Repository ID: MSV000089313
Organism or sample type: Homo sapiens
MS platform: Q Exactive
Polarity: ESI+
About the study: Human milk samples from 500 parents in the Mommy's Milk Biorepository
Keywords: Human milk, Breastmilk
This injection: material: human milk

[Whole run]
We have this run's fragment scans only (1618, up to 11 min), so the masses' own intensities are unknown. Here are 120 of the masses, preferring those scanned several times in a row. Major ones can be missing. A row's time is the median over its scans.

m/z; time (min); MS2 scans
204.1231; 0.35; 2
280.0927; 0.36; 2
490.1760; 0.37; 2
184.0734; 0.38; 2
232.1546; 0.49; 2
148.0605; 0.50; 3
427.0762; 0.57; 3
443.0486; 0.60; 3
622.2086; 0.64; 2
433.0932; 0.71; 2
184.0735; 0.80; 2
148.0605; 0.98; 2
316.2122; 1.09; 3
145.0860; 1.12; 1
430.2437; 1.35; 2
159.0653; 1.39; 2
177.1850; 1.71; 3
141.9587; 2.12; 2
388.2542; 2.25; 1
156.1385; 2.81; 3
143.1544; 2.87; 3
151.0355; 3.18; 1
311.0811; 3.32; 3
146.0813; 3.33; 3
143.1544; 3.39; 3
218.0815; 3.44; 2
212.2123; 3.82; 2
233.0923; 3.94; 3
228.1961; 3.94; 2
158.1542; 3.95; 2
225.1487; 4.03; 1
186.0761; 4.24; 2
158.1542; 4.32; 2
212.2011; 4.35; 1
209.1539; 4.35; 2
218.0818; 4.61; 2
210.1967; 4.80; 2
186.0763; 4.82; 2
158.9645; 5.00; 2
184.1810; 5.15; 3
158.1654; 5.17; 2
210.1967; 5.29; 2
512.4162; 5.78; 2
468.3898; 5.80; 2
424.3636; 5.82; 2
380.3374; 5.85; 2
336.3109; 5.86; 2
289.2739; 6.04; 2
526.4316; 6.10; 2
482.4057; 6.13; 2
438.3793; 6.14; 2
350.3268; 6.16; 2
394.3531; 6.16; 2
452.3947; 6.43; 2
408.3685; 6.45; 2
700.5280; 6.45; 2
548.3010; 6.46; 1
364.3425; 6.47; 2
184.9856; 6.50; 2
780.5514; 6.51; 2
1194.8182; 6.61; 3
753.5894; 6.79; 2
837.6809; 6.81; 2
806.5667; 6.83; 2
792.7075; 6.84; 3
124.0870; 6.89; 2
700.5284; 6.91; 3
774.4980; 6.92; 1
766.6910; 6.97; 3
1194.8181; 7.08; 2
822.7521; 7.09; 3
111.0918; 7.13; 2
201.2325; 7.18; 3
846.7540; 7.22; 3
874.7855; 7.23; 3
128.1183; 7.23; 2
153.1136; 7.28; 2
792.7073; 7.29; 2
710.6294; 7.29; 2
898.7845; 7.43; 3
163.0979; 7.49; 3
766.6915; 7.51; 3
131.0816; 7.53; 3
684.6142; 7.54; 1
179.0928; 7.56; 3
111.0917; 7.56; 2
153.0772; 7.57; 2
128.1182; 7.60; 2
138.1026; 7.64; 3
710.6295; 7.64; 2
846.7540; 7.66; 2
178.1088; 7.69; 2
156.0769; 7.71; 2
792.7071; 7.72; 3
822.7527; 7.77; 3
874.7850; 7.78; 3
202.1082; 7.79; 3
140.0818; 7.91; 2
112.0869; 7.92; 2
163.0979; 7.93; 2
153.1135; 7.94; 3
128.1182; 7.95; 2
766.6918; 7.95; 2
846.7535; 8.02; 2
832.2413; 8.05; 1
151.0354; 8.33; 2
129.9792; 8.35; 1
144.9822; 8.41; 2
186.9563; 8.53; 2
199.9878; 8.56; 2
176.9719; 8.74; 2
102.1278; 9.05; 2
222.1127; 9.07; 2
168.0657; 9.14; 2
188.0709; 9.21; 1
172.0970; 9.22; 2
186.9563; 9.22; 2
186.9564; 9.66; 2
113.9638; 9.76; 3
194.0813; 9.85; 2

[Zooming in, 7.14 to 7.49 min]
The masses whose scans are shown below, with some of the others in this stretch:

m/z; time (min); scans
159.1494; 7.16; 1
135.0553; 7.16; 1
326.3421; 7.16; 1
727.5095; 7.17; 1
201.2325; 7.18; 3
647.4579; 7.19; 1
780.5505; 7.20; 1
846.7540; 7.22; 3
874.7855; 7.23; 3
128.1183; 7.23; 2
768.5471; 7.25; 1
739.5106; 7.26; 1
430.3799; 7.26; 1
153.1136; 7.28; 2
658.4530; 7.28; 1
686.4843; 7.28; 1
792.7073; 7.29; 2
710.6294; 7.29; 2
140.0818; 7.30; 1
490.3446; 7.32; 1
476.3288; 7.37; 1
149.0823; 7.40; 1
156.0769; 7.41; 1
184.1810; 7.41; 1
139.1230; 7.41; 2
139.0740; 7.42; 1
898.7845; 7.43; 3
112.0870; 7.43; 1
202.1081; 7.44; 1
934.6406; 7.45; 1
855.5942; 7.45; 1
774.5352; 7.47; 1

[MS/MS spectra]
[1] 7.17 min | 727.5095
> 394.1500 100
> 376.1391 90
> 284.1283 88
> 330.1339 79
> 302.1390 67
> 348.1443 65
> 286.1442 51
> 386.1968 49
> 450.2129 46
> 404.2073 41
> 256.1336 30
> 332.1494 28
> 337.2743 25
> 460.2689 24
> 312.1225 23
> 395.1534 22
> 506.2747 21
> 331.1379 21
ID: Not annotated.

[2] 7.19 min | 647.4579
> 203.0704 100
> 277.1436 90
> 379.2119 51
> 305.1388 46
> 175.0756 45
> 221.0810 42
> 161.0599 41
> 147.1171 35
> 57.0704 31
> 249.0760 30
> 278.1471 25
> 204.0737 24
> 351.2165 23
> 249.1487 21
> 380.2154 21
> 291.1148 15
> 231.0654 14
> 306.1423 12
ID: Best ion formula, uncertain: C42H64O3P+. This scan alone may not settle the call. Much of the strong signal is not assigned to this ion.

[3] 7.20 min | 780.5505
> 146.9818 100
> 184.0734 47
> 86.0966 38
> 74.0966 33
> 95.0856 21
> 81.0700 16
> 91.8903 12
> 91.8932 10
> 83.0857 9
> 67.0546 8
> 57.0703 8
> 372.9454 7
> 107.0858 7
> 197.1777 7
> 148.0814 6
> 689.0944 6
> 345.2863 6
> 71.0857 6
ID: Best ion formula, uncertain: C42H80NNaO8P+.
Assigned peaks:
  m/z 57.0703 C4H9+
  m/z 67.0546 C5H7+
  m/z 71.0857 C5H11+
  m/z 74.0966 C4H12N+
  m/z 81.0700 C6H9+
  m/z 83.0857 C6H11+
  m/z 86.0966 C5H12N+
  m/z 95.0856 C7H11+
  m/z 107.0858 C8H11+
  m/z 146.9818 C2H5NaO4P+

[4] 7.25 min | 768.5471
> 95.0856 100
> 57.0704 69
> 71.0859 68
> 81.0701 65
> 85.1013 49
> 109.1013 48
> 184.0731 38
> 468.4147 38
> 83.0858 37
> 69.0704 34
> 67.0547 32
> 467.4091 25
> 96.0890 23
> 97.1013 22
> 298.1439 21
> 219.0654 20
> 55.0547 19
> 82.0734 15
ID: Small ions: 109.1013 C8H13+, 97.1013 C7H13+, 95.0856 C7H11+, 85.1013 C6H13+, 83.0858 C6H11+, 81.0701 C6H9+, 71.0859 C5H11+, 69.0704 C5H9+, 67.0547 C5H7+, 57.0704 C4H9+, 55.0547 C4H7+.

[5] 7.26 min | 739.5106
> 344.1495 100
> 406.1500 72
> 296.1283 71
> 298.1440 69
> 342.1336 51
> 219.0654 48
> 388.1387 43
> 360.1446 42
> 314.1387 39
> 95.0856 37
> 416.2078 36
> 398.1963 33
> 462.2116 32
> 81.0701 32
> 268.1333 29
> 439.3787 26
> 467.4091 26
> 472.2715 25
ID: Small ions: 95.0856 C7H11+, 81.0701 C6H9+.

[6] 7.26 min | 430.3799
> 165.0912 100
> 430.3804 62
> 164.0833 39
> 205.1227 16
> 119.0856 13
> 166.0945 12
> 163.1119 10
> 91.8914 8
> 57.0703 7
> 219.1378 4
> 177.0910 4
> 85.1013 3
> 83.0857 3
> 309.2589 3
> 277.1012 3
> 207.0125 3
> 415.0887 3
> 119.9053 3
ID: Small ions: 165.0912 C10H13O2+, 163.1119 C11H15O+, 119.0856 C9H11+, 57.0703 C4H9+.

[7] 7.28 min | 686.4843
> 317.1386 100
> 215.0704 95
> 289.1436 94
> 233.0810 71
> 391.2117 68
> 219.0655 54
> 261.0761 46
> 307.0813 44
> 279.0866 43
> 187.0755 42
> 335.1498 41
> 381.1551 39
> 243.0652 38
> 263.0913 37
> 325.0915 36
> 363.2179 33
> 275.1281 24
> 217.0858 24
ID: Best ion formula, uncertain: C37H68NO10+. This scan alone may not settle the call.
Assigned peaks:
  m/z 187.0755 C12H11O2+
  m/z 215.0704 C13H11O3+
  m/z 217.0858 C13H13O3+
  m/z 219.0655 C12H11O4+
  m/z 233.0810 C13H13O4+
  m/z 243.0652 C14H11O4+
  m/z 261.0761 C14H13O5+
  m/z 263.0913 C14H15O5+
  m/z 275.1281 C16H19O4+
  m/z 279.0866 C14H15O6+
  m/z 289.1436 C17H21O4+
  m/z 307.0813 C15H15O7+
  m/z 317.1386 C18H21O5+
  m/z 325.0915 C15H17O8+
  m/z 335.1498 C18H23O6+
  m/z 363.2179 C21H31O5+

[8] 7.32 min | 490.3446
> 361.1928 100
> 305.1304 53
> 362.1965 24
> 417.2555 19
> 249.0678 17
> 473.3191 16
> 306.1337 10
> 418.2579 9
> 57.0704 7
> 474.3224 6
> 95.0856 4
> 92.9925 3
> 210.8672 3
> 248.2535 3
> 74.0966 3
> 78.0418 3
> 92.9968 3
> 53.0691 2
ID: Best ion formula, uncertain: C29H49NO3P+. Likely class: Benzene and substituted derivatives. This scan alone may not settle the call.
Chance of each structure for C29H45O3P [M+NH4]+:
  bis(2,4-ditert-butylphenyl) methyl phosphite, COP(Oc1ccc(C(C)(C)C)cc1C(C)(C)C)Oc1ccc(C(C)(C)C)cc1C(C)(C)C: 29%
  CC(C)(C)c1ccc(OP(C)(=O)Oc2ccc(C(C)(C)C)cc2C(C)(C)C)c(C(C)(C)C)c1: 8%
  something else: 63%
Assigned peaks:
  m/z 57.0704 C4H9+
  m/z 249.0678 C13H14O3P+
  m/z 305.1304 C17H22O3P+ loss of C12H27N
  m/z 361.1928 C21H30O3P+ loss of C8H19N
  m/z 417.2555 C25H38O3P+ loss of C4H11N
  m/z 473.3191 C29H46O3P+ loss of NH3

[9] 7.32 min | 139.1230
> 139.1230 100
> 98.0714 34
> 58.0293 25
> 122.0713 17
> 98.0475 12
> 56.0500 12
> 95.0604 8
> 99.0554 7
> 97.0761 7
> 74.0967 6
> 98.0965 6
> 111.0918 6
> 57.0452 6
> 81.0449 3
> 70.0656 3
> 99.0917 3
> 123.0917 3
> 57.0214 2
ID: Best ion formula, uncertain: C8H15N2+. This scan alone may not settle the call.

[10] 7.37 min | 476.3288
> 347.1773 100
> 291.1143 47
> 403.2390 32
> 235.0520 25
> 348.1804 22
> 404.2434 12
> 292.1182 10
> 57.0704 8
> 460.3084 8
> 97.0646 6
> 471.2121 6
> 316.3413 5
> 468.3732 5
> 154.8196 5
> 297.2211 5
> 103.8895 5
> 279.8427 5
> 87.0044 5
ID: [M+NH4]+ of C28H43O3P; best candidate, uncertain: bis(2,4-ditert-butylphenyl) hydrogen phosphite, CC(C)(C)c1ccc(OP(O)Oc2ccc(C(C)(C)C)cc2C(C)(C)C)c(C(C)(C)C)c1.
Chance of each structure for C28H43O3P [M+NH4]+:
  bis(2,4-ditert-butylphenyl) hydrogen phosphite, CC(C)(C)c1ccc(OP(O)Oc2ccc(C(C)(C)C)cc2C(C)(C)C)c(C(C)(C)C)c1: 57%
  something else: 43%
Assigned peaks:
  m/z 57.0704 C4H9+
  m/z 235.0520 C12H12O3P+
  m/z 291.1143 C16H20O3P+ loss of C12H27N
  m/z 347.1773 C20H28O3P+ loss of C8H19N
  m/z 403.2390 C24H36O3P+ loss of C4H11N

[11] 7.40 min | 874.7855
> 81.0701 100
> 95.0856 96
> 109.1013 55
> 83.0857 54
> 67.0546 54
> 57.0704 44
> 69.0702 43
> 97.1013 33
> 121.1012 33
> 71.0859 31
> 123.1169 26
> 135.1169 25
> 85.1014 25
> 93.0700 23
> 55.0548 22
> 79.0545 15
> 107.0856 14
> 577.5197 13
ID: Best ion formula, uncertain: C55H104NO6+.
Assigned peaks:
  m/z 55.0548 C4H7+
  m/z 57.0704 C4H9+
  m/z 67.0546 C5H7+
  m/z 69.0702 C5H9+
  m/z 71.0859 C5H11+
  m/z 79.0545 C6H7+
  m/z 81.0701 C6H9+
  m/z 83.0857 C6H11+
  m/z 85.1014 C6H13+
  m/z 93.0700 C7H9+
  m/z 95.0856 C7H11+
  m/z 97.1013 C7H13+
  m/z 107.0856 C8H11+
  m/z 109.1013 C8H13+
  m/z 121.1012 C9H13+
  m/z 123.1169 C9H15+
  m/z 135.1169 C10H15+
  m/z 577.5197 C37H69O4+

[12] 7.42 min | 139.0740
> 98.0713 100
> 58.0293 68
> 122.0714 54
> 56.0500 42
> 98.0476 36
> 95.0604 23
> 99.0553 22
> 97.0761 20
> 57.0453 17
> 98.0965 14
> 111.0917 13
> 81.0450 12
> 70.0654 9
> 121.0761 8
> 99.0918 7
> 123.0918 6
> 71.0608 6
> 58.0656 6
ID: Small ions: 122.0714 C6H8N3+, 99.0553 C4H7N2O+, 98.0713 C4H8N3+, 97.0761 C5H9N2+, 95.0604 C5H7N2+, 81.0450 C4H5N2+, 71.0608 C3H7N2+, 70.0654 C4H8N+, 58.0656 C3H8N+.

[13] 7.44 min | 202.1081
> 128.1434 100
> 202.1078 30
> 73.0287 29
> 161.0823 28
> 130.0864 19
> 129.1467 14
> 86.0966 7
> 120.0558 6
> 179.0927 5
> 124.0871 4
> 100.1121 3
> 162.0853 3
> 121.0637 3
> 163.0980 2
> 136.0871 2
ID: The ion is C9H16NO4+. This scan alone may not settle the call. Much of the strong signal is not assigned to this ion.

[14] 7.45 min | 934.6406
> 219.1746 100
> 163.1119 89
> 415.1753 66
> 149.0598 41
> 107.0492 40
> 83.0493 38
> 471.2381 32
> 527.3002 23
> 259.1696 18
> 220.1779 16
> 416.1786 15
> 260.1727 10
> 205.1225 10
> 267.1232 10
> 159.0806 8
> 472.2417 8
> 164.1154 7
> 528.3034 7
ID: [M+NH4]+ of C56H84O10; best candidate, uncertain: CC(C)(C)c1cc(CCC(=O)OCC(CO)(COC(=O)CCc2cc(C(C)(C)C)c(O)c(C(C)(C)C)c2)COC(=O)CCc2cc(C(C)(C)C)c(O)c(C(C)(C)C)c2)cc(C(C)(C)C)c1O.
Chance of each structure for C56H84O10 [M+NH4]+:
  CC(C)(C)c1cc(CCC(=O)OCC(CO)(COC(=O)CCc2cc(C(C)(C)C)c(O)c(C(C)(C)C)c2)COC(=O)CCc2cc(C(C)(C)C)c(O)c(C(C)(C)C)c2)cc(C(C)(C)C)c1O: 68%
  something else: 32%
Assigned peaks:
  m/z 83.0493 C5H7O+
  m/z 107.0492 C7H7O+
  m/z 149.0598 C9H9O2+
  m/z 159.0806 C11H11O+
  m/z 163.1119 C11H15O+
  m/z 205.1225 C13H17O2+
  m/z 219.1746 C15H23O+
  m/z 259.1696 C17H23O2+
  m/z 267.1232 C14H19O5+
  m/z 415.1753 C23H27O7+
  m/z 471.2381 C27H35O7+
  m/z 527.3002 C31H43O7+

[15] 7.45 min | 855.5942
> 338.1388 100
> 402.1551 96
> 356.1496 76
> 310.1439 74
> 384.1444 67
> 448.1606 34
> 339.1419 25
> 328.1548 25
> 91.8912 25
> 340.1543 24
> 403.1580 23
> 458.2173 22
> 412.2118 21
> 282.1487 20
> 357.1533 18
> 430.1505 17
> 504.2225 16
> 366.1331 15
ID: Unassigned.

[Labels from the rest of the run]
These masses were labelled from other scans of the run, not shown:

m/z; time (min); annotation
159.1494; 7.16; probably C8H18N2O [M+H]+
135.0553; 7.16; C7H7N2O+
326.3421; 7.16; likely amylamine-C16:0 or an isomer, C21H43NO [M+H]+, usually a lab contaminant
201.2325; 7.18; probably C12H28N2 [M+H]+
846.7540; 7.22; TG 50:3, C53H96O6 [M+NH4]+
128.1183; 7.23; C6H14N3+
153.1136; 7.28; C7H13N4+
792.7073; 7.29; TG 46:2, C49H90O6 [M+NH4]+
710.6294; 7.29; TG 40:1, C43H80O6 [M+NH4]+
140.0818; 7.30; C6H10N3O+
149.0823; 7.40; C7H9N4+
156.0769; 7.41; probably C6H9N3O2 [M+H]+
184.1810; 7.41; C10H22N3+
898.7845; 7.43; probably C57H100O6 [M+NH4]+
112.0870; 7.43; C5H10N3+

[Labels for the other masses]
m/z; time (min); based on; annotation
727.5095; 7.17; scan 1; unassigned
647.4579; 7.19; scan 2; tentatively C42H64O3P+ (the spectrum may be mixed)
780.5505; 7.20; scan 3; tentatively C42H80NNaO8P+
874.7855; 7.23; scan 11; tentatively C55H104NO6+
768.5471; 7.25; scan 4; unassigned
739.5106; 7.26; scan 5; unassigned
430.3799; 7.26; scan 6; unassigned
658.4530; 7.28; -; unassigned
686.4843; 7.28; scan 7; tentatively C37H68NO10+
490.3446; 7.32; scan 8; tentatively C29H49NO3P+
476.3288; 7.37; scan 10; tentatively bis(2,4-ditert-butylphenyl) hydrogen phosphite, C28H43O3P [M+NH4]+, usually a lab contaminant
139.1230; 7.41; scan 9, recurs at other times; tentatively C8H15N2+ (perhaps background, or a peak's tail)
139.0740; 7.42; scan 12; unassigned
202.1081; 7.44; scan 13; probably C9H16NO4+ (the spectrum may be mixed)
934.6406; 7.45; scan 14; tentatively CC(C)(C)c1cc(CCC(=O)OCC(CO)(COC(=O)CCc2cc(C(C)(C)C)c(O)c(C(C)(C)C)c2)COC(=O)CCc2cc(C(C)(C)C)c(O)c(C(C)(C)C)c2)cc(C(C)(C)C)c1O, C56H84O10 [M+NH4]+, usually a lab contaminant
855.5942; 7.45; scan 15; unassigned
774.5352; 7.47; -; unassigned